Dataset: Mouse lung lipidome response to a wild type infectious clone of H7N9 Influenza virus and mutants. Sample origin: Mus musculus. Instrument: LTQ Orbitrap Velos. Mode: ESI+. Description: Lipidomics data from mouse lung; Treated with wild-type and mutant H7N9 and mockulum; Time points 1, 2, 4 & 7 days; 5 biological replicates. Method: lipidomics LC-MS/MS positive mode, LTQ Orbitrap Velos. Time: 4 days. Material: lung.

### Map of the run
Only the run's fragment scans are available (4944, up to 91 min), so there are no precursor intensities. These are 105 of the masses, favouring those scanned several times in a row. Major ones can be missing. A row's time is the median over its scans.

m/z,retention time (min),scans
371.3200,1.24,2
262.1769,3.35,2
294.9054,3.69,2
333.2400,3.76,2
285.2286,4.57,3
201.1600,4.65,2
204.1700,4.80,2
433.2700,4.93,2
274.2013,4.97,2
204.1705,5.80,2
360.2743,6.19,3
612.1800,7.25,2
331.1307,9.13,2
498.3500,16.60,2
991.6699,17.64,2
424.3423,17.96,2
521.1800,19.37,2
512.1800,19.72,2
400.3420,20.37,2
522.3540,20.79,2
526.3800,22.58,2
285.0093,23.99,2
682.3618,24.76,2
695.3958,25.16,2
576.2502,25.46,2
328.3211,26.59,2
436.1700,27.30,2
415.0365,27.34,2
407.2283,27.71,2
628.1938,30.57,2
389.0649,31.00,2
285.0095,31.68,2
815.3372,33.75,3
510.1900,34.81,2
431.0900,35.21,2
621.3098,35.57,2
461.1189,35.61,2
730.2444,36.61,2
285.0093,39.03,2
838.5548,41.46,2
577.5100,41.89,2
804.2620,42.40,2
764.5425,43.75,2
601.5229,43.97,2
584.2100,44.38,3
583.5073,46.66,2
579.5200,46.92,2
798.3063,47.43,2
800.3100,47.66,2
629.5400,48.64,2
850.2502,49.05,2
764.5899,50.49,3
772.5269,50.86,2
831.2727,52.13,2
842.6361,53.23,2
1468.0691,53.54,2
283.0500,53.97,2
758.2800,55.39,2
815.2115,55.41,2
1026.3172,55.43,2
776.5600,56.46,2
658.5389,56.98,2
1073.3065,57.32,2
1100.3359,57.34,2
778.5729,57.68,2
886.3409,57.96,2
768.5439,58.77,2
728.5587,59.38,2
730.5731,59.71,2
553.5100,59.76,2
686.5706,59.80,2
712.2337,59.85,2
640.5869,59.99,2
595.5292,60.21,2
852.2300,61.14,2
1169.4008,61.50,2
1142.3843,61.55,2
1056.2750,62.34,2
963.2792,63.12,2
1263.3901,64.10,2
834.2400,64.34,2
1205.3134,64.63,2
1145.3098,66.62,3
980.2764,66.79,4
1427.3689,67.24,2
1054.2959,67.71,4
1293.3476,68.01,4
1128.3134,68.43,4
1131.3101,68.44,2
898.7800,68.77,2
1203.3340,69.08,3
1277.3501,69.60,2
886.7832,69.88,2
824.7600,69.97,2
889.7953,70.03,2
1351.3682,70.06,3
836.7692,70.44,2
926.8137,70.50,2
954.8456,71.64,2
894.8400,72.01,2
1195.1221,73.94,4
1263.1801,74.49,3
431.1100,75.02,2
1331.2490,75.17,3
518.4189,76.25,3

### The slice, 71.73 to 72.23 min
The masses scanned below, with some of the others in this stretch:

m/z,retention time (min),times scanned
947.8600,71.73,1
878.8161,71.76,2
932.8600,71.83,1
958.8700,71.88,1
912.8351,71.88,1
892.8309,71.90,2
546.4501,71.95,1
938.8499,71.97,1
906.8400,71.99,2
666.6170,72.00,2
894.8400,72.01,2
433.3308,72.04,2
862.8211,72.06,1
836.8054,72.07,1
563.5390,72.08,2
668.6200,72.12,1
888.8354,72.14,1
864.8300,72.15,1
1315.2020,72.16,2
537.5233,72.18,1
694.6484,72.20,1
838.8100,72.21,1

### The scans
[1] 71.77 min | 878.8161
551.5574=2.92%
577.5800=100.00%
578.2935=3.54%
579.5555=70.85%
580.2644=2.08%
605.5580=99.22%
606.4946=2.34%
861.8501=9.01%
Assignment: The ion is C55H108NO6+. A better scan would help confirm this.

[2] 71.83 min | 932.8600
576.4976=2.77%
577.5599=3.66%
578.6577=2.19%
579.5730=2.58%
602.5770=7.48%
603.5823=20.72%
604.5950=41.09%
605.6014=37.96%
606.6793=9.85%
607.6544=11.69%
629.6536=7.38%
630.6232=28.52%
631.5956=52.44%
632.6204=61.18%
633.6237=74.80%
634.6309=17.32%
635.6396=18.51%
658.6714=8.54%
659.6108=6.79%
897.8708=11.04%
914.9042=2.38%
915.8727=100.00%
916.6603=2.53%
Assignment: Best ion formula, uncertain: C59H114NO6+.

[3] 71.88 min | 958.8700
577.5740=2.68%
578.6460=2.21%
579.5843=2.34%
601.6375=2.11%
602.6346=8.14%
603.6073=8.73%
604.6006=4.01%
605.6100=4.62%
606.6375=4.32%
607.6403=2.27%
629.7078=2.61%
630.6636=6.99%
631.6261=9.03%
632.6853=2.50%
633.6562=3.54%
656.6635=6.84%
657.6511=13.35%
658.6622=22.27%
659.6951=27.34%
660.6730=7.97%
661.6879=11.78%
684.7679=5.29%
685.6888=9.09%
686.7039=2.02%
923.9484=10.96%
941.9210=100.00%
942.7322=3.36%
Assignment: The ion is C61H114NO6+. What was isolated is the M+2 isotope of that ion.

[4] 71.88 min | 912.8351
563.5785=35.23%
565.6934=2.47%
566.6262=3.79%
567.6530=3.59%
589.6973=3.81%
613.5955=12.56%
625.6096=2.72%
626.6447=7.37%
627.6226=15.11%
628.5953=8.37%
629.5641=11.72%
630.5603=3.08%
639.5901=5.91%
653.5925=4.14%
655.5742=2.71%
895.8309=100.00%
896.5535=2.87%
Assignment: Best ion formula, uncertain: C59H110NO5+.

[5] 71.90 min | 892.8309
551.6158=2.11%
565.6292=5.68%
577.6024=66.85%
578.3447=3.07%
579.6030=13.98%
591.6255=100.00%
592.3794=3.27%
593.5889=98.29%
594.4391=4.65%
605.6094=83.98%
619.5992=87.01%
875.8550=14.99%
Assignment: Best ion formula, uncertain: C56H110NO6+.

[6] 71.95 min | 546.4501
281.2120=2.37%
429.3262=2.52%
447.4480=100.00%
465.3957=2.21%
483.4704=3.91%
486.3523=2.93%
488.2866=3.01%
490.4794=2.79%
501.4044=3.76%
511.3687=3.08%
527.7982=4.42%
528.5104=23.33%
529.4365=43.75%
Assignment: Best ion formula, uncertain: C34H60NO4+. A better scan would help confirm this. Some main peaks are unassigned, so the spectrum may be mixed.

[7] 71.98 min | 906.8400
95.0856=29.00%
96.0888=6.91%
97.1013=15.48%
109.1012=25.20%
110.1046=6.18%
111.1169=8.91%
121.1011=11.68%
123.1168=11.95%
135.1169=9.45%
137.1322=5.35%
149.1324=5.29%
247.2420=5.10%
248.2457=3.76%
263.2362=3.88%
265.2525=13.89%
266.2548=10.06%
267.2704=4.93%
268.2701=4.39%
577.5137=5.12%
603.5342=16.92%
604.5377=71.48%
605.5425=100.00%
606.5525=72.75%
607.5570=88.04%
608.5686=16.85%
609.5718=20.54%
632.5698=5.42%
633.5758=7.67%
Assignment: Best ion formula, uncertain: C57H110NO6+. What was isolated is the M+2 isotope of that ion.

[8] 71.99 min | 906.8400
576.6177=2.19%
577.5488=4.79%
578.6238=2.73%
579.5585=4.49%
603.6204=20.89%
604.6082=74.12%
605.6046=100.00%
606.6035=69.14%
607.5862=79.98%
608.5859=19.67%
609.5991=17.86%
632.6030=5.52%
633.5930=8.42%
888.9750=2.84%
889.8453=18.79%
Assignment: The ion is C57H110NO6+. What was isolated is the M+2 isotope of that ion.

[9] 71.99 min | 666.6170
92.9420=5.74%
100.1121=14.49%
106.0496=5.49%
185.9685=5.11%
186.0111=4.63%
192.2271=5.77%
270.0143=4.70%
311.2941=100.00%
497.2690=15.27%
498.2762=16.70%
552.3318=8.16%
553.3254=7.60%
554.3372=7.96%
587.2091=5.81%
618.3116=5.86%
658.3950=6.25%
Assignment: Likely the lipid CE 18:2 (C45H76O2, [M+NH4]+). A better scan would help confirm this. Confidence 0.77.
Peaks:
- 311.2941: C20H39O2+

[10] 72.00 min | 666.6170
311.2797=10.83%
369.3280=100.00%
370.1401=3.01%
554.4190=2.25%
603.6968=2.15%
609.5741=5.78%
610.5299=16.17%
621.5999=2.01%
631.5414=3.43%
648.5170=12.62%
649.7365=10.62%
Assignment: Best ion formula, uncertain: C45H80NO2+. A better scan would help confirm this. Some main peaks are unassigned, so the spectrum may be mixed.

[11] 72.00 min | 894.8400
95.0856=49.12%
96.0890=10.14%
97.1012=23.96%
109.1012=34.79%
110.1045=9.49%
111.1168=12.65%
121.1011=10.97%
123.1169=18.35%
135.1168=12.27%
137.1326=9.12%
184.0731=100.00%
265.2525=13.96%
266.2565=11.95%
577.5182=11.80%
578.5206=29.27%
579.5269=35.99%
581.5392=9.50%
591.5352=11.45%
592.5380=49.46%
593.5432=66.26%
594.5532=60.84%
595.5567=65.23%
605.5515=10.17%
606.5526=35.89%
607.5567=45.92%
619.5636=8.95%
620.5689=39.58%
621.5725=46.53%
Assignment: By mass alone: 137.1326 C10H17+, 135.1168 C10H15+, 123.1169 C9H15+, 121.1011 C9H13+, 111.1168 C8H15+, 109.1012 C8H13+, 97.1012 C7H13+, 95.0856 C7H11+.

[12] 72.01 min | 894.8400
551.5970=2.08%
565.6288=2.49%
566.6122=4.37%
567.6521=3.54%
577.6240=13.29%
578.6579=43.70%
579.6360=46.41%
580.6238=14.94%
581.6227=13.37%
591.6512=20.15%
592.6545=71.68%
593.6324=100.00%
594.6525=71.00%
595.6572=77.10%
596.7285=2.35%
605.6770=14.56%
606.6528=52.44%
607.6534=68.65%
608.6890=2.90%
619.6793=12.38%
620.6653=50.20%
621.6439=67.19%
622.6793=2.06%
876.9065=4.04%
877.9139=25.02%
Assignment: Best ion formula, uncertain: C56H110NO6+. What was isolated is the M+2 isotope of that ion.

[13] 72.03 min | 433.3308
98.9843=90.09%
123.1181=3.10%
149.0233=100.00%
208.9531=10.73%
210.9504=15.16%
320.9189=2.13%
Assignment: Best ion formula, uncertain: C27H45O4+. Some main peaks are unassigned, so the spectrum may be mixed.

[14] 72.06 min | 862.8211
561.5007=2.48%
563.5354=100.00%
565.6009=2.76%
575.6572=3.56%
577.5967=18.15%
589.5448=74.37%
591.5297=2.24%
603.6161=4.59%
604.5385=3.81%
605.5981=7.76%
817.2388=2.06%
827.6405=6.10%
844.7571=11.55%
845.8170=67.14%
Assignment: The ion is C55H108NO5+. Confidence 0.98.
Peaks:
- 589.5448: C38H71NO3+•

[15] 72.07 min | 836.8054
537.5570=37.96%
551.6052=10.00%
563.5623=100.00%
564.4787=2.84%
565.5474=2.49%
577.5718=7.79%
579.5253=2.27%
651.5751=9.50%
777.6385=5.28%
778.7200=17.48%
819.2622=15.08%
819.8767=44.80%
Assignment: Best ion formula, uncertain: C53H106NO5+. A better scan would help confirm this.

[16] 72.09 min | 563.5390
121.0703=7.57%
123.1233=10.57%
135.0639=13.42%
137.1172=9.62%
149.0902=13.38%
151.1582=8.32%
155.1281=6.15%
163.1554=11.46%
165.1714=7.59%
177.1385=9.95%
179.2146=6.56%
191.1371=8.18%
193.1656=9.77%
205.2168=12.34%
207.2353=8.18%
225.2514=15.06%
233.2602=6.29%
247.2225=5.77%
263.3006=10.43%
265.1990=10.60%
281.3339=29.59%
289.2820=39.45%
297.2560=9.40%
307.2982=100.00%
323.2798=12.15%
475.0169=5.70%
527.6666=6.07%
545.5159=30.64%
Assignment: Best ion formula, uncertain: C37H71O3+. Some main peaks are unassigned, so the spectrum may be mixed.

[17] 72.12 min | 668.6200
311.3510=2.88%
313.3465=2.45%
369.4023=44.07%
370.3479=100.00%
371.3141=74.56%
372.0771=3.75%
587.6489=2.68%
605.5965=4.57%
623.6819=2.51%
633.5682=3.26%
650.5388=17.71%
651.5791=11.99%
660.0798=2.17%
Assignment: Best ion formula, uncertain: C41H82NO5+. A better scan would help confirm this. Some main peaks are unassigned, so the spectrum may be mixed.

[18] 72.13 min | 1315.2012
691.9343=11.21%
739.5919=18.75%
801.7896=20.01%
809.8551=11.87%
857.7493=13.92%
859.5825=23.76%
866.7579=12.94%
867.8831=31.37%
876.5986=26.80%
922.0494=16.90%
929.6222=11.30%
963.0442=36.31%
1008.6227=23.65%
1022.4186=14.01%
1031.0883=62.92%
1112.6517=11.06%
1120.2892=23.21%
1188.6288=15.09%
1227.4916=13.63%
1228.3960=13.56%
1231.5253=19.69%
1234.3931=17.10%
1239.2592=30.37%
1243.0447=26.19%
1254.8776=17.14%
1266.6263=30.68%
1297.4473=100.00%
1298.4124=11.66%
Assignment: Best ion formula, uncertain: C90H156NO4+. Another ion of the same compound would help confirm this.

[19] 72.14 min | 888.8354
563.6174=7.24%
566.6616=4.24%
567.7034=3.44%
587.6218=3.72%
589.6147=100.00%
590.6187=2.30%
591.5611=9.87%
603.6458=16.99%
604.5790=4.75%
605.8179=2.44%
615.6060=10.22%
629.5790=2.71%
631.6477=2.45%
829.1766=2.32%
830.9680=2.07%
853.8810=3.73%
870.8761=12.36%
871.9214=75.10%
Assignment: Best ion formula, uncertain: C57H110NO5+. Confidence 0.54.
Peaks:
- 615.6060: C42H79O2+
- 603.6458: C42H83O+

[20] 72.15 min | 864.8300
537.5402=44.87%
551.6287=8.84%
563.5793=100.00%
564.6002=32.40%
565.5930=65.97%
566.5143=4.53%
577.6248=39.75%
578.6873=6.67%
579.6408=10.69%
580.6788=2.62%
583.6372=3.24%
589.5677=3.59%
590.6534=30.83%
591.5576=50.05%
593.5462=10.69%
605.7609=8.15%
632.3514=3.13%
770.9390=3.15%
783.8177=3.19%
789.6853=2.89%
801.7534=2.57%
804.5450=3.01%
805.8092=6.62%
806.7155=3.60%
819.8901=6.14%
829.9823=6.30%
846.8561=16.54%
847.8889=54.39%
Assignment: Best ion formula, uncertain: C55H108NO5+. What was isolated is the M+2 isotope of that ion.

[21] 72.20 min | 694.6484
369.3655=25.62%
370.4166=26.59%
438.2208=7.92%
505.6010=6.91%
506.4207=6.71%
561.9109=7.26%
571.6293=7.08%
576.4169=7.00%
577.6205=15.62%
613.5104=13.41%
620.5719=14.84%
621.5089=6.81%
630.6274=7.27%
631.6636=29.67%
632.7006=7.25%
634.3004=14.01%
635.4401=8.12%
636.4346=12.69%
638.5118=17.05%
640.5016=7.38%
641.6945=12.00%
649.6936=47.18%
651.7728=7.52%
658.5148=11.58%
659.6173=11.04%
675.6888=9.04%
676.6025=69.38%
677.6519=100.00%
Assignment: Reads as inorganic or metal-containing ion. Confidence 0.65.

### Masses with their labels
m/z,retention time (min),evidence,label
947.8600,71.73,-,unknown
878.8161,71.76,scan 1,probably C55H108NO6+
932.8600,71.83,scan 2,tentatively C59H114NO6+
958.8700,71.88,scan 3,perhaps an isotope peak of C61H114NO6+
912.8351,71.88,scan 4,tentatively C59H110NO5+
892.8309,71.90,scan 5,tentatively C56H110NO6+
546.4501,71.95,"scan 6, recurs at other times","tentatively C34H60NO4+ (the spectrum may be mixed) (perhaps background, or a peak's tail)"
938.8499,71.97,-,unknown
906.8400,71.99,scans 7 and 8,perhaps an isotope peak of C57H110NO6+
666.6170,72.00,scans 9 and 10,"likely CE 18:2, C45H76O2 [M+NH4]+"
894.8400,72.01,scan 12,perhaps an isotope peak of C56H110NO6+
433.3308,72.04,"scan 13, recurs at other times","tentatively C27H45O4+ (the spectrum may be mixed) (perhaps background, or a peak's tail)"
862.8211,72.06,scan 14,C55H108NO5+
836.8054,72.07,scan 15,tentatively C53H106NO5+
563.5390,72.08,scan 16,tentatively C37H71O3+ (the spectrum may be mixed)
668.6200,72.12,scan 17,tentatively C41H82NO5+ (the spectrum may be mixed)
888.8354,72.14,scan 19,tentatively C57H110NO5+
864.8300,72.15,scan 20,perhaps an isotope peak of C55H108NO5+
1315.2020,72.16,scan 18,tentatively C90H156NO4+
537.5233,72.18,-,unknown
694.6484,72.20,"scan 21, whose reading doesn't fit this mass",unknown
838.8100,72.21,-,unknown